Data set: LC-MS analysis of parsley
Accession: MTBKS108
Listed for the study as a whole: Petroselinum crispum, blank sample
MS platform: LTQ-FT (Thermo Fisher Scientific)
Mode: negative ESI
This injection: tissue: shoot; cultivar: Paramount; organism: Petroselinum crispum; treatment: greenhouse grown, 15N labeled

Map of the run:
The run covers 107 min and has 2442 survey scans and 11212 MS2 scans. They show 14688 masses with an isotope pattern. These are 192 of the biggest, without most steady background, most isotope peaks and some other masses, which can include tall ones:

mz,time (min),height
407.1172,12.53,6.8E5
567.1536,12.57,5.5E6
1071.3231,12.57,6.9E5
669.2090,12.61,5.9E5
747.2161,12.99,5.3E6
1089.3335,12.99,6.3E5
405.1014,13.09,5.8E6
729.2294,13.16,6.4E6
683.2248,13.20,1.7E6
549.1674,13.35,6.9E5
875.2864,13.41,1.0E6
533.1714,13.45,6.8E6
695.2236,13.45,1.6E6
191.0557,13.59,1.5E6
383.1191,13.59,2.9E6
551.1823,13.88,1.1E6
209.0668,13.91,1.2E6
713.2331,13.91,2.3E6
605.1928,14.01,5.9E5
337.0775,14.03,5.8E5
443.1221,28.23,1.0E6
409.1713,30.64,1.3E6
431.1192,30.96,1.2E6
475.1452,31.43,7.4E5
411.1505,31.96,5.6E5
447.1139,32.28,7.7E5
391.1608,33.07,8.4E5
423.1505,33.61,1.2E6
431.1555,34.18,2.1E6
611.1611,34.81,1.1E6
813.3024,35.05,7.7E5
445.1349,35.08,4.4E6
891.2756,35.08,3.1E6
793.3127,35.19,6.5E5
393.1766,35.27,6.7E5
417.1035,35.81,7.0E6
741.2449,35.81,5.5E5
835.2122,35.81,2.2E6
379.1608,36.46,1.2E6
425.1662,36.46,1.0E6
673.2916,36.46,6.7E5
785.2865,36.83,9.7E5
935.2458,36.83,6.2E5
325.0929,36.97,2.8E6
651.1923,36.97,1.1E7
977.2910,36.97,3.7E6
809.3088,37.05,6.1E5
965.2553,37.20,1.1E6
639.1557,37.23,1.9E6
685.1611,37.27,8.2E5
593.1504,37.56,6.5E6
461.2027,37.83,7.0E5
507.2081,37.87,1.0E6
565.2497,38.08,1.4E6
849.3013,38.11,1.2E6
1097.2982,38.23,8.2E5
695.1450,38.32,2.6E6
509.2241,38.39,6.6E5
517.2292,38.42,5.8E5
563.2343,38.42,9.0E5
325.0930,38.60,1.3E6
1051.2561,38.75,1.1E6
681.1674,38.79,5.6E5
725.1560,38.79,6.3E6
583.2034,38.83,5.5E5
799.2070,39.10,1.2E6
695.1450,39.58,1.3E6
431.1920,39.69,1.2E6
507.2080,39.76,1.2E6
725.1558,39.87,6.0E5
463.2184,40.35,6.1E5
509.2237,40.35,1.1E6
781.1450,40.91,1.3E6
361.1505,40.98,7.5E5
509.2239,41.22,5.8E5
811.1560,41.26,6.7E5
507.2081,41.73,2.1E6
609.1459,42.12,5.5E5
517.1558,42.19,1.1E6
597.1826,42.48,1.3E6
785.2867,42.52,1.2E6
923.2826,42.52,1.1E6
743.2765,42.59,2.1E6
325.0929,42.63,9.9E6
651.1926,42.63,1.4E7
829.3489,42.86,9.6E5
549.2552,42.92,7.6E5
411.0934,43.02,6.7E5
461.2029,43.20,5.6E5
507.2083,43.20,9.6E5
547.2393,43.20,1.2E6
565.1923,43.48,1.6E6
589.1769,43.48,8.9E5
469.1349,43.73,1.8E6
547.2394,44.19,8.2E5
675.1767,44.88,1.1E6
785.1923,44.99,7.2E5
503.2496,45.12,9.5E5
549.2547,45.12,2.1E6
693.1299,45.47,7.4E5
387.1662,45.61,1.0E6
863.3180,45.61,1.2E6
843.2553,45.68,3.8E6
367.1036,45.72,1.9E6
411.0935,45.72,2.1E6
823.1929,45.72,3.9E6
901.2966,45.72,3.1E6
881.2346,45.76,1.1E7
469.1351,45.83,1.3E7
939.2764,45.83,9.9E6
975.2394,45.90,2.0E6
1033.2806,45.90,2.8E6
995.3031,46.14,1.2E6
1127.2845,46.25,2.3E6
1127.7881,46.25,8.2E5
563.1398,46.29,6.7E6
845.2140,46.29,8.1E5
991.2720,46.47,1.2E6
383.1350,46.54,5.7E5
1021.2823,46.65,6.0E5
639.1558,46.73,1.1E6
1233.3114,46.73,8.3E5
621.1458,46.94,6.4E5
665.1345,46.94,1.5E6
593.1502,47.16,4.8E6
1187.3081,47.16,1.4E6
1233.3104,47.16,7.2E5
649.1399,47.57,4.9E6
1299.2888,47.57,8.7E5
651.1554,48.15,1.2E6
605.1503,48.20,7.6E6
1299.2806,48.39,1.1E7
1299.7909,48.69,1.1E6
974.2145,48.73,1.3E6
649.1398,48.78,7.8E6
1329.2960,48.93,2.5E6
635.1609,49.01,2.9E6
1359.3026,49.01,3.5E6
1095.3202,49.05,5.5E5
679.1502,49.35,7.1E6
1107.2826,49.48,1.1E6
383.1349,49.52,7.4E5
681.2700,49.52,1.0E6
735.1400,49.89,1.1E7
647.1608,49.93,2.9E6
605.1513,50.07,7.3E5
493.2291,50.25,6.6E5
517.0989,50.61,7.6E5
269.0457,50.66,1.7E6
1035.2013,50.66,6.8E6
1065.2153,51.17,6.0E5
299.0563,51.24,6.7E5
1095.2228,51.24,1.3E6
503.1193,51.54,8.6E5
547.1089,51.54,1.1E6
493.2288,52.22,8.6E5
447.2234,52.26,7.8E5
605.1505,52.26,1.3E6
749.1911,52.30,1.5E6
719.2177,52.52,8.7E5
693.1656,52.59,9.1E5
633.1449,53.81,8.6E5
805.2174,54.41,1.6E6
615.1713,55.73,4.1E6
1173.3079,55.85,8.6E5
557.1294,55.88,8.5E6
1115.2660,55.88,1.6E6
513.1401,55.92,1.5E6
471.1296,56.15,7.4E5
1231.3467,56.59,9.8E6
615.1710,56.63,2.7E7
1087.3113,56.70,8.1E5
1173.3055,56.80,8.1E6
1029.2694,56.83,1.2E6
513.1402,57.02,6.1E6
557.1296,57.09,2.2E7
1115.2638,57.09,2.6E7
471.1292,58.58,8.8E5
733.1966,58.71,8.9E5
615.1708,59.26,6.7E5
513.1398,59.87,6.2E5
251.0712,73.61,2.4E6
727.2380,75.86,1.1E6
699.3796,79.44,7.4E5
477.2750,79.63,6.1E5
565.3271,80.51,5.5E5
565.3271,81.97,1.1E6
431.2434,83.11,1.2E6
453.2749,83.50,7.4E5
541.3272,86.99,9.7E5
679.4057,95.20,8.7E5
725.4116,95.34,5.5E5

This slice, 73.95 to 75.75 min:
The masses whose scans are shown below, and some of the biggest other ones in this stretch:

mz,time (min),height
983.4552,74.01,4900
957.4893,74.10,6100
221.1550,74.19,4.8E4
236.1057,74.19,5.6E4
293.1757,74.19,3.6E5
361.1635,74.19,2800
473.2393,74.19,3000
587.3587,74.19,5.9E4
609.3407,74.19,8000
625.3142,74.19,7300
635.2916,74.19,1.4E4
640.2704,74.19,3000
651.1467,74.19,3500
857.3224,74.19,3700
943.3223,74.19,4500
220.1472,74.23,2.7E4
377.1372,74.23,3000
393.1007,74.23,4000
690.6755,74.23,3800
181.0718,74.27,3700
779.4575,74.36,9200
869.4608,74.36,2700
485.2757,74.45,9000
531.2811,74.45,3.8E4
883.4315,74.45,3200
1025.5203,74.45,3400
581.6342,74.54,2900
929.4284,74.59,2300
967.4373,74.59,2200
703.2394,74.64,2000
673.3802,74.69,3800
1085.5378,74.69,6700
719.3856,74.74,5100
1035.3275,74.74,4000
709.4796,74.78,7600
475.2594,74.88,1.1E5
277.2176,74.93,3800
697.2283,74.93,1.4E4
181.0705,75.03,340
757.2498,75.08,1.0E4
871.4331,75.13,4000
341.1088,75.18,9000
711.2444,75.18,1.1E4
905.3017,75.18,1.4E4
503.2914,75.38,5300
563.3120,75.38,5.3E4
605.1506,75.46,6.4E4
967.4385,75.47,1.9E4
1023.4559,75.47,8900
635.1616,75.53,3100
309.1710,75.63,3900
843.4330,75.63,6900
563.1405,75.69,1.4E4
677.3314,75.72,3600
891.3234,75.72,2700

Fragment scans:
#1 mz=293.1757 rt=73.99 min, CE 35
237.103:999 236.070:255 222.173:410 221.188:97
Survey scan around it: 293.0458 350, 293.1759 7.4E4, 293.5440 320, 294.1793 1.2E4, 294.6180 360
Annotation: Best ion formula, uncertain: C17H25O4-. A better scan would help confirm this. Some main peaks are unassigned, so the spectrum may be mixed.

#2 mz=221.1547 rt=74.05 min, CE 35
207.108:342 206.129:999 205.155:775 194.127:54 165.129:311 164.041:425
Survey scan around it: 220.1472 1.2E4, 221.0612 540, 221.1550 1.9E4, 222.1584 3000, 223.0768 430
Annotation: Best ion formula, uncertain: C14H21O2-. Some main peaks are unassigned, so the spectrum may be mixed.

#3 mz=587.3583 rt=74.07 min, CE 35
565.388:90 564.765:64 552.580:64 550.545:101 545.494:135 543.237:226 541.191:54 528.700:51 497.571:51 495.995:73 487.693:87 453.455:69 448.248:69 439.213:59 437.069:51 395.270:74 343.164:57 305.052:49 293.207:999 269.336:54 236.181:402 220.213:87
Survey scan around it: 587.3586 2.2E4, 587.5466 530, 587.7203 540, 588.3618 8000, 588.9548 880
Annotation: Best ion formula, uncertain: C34H51O8-. A better scan would help confirm this. Some main peaks are unassigned, so the spectrum may be mixed.

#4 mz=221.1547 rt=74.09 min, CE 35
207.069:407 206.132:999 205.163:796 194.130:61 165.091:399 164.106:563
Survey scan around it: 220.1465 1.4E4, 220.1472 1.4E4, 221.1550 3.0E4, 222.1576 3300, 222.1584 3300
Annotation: Best ion formula, uncertain: C14H21O2-.

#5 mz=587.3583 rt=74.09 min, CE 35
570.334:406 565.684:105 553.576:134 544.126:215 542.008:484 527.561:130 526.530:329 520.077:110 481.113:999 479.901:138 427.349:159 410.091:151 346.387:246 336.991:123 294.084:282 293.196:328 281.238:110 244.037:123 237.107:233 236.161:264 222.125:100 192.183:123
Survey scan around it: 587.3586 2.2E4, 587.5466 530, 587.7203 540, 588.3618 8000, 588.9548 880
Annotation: Best ion formula, uncertain: C34H51O8-. A better scan would help confirm this. Some main peaks are unassigned, so the spectrum may be mixed.

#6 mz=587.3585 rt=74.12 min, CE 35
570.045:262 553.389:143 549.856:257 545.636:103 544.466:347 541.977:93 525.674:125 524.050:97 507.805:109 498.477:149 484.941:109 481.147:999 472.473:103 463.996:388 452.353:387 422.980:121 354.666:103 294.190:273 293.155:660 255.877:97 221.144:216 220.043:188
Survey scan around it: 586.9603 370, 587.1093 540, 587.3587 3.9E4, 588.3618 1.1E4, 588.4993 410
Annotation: Best ion formula, uncertain: C34H51O8-. A better scan would help confirm this. Some main peaks are unassigned, so the spectrum may be mixed.

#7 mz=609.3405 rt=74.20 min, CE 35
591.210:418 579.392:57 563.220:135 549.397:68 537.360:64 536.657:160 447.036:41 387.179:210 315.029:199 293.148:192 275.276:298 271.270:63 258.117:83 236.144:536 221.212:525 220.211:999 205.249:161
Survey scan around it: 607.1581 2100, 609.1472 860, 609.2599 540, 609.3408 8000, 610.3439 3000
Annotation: Best ion formula, uncertain: C34H50NaO8-. This ion alone may not settle the call. Some main peaks are unassigned, so the spectrum may be mixed.

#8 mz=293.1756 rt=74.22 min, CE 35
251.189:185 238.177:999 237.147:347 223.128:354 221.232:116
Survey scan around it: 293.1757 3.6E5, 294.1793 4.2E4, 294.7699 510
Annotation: Ion formula C17H25O4-; adduct and structure open. A better scan would help confirm this. Some main peaks are unassigned, so the spectrum may be mixed.

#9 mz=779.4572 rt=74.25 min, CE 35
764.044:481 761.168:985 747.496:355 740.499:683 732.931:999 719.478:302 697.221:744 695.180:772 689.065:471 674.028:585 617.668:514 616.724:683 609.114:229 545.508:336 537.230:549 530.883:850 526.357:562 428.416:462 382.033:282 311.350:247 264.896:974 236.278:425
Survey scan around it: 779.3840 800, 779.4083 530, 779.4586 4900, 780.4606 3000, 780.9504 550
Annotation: Best ion formula, uncertain: C42H67O13-. Some main peaks are unassigned, so the spectrum may be mixed.

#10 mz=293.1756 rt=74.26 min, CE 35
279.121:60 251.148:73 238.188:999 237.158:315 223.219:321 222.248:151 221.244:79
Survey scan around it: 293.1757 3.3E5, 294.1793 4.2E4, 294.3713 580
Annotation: Best ion formula, uncertain: C17H25O4-. A better scan would help confirm this. Some main peaks are unassigned, so the spectrum may be mixed.

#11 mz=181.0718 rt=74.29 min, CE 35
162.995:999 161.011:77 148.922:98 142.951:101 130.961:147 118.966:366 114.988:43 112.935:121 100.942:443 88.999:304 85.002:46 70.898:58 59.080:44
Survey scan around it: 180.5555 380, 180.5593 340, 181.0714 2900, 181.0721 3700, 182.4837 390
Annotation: Best ion formula, uncertain: C6H13O6-. Some main peaks are unassigned, so the spectrum may be mixed. The spectrum may be mixed.

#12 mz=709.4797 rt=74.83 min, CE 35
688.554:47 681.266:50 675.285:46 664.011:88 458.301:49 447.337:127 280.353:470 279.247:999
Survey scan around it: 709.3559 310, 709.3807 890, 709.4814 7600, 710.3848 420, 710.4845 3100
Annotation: Ion C40H70O8P-, likely [M-H]- of C40H71O8P; structure open. Estimated probability 0.93. Class: Glycerophospholipids. A better scan would help confirm this.

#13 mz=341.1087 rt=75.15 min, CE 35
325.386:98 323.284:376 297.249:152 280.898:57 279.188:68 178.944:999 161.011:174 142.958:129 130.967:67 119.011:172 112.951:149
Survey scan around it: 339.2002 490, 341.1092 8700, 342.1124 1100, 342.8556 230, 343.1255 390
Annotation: Best ion formula, uncertain: C12H21O11-. A better scan would help confirm this. Some main peaks are unassigned, so the spectrum may be mixed.

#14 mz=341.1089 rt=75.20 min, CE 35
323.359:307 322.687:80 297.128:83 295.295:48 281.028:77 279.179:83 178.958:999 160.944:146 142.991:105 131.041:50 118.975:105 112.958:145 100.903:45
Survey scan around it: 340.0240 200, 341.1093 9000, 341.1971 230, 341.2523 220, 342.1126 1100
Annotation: Best ion formula, uncertain: C12H21O11-. A better scan would help confirm this. Some main peaks are unassigned, so the spectrum may be mixed.

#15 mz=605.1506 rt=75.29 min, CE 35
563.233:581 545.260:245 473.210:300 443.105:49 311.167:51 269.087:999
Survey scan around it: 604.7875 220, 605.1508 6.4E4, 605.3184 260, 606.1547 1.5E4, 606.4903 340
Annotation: Best ion formula, uncertain: C28H29O15-. A better scan would help confirm this. Some main peaks are unassigned, so the spectrum may be mixed.

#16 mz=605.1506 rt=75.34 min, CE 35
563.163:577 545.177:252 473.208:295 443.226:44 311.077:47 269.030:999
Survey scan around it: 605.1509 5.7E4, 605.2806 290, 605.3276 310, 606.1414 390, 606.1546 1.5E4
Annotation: Best ion formula, uncertain: C28H29O15-. A better scan would help confirm this. Some main peaks are unassigned, so the spectrum may be mixed.

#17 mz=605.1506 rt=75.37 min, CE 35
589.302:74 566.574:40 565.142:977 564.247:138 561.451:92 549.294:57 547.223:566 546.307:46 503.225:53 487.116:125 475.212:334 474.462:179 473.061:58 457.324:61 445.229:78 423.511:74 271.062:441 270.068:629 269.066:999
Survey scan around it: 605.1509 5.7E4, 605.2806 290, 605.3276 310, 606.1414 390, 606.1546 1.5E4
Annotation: Best ion formula, uncertain: C28H29O15-. A better scan would help confirm this. Some main peaks are unassigned, so the spectrum may be mixed.

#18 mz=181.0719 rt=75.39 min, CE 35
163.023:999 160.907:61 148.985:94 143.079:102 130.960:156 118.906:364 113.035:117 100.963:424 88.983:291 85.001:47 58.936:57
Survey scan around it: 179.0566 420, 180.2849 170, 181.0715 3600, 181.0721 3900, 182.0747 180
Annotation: Best ion formula, uncertain: C6H13O6-. Some main peaks are unassigned, so the spectrum may be mixed. The spectrum may be mixed.

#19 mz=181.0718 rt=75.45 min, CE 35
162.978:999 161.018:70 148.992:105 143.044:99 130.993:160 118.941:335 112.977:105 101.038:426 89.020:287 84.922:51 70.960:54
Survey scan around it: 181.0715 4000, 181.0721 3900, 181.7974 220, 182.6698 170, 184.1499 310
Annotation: Best ion formula, uncertain: C6H13O6-. A better scan would help confirm this. Some main peaks are unassigned, so the spectrum may be mixed. The spectrum may be mixed.

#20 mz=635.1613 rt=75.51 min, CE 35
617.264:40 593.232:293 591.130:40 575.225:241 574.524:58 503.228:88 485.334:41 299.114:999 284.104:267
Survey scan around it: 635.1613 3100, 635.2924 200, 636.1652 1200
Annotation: Best ion formula, uncertain: C29H31O16-. Estimated probability 0.66.
Assigned peaks:
- 299.114 C14H19O7-

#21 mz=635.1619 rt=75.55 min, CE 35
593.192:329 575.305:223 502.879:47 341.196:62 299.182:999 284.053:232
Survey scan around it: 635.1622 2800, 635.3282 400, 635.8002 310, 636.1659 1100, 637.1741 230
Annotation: Best ion formula, uncertain: C29H31O16-.

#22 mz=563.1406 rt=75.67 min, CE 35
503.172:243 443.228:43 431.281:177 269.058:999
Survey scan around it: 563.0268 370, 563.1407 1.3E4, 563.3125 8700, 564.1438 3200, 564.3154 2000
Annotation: Best ion formula, uncertain: C26H27O14-. A better scan would help confirm this. Some main peaks are unassigned, so the spectrum may be mixed.

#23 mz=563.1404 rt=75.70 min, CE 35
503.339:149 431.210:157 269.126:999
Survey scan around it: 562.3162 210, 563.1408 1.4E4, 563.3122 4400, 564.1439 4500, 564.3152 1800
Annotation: Best ion formula, uncertain: C26H27O14-. A better scan would help confirm this.

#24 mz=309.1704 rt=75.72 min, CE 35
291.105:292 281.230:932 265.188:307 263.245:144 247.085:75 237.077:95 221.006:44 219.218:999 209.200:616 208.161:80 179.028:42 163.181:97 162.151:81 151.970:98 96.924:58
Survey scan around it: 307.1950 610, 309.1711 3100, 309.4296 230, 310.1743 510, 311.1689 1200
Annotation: Best ion formula, uncertain: C17H25O5-. A better scan would help confirm this. Some main peaks are unassigned, so the spectrum may be mixed.

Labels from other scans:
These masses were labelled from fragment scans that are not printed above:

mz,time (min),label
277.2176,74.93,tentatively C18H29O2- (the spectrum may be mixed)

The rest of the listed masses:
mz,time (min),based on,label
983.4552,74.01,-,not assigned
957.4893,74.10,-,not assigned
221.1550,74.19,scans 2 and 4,tentatively C14H21O2- (the spectrum may be mixed)
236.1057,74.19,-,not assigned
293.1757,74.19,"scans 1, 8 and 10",tentatively C17H25O4- (the spectrum may be mixed)
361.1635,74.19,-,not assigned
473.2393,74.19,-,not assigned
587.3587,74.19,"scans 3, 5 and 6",tentatively C34H51O8- (the spectrum may be mixed)
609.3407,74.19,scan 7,tentatively C34H50NaO8- (the spectrum may be mixed)
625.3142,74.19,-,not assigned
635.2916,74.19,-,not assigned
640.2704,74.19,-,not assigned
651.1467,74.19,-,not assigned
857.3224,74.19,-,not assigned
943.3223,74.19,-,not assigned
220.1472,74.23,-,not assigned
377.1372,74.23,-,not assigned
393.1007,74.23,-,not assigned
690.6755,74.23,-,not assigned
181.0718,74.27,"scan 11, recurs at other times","tentatively C6H13O6- (the spectrum may be mixed) (perhaps background, or a peak's tail)"
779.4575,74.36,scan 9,tentatively C42H67O13- (the spectrum may be mixed)
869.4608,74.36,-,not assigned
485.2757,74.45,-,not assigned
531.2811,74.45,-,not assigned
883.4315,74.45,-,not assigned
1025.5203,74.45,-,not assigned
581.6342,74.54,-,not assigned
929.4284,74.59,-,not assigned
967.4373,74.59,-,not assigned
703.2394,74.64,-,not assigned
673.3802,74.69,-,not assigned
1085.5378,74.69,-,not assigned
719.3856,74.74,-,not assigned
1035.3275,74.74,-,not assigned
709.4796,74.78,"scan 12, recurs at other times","probably C40H71O8P [M-H]- (perhaps background, or a peak's tail)"
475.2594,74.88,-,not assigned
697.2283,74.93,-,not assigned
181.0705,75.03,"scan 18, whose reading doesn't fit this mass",not assigned
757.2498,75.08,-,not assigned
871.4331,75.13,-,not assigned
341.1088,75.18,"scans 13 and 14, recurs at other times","tentatively C12H21O11- (the spectrum may be mixed) (perhaps background, or a peak's tail)"
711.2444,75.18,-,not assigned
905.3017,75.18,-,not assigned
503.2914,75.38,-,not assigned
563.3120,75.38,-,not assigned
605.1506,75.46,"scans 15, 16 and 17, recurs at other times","tentatively C28H29O15- (the spectrum may be mixed) (perhaps background, or a peak's tail)"
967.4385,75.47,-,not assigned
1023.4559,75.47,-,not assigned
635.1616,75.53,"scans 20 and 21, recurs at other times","tentatively C29H31O16- (perhaps background, or a peak's tail)"
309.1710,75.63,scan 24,tentatively C17H25O5- (the spectrum may be mixed)
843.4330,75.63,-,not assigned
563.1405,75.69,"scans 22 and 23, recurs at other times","tentatively C26H27O14- (the spectrum may be mixed) (perhaps background, or a peak's tail)"
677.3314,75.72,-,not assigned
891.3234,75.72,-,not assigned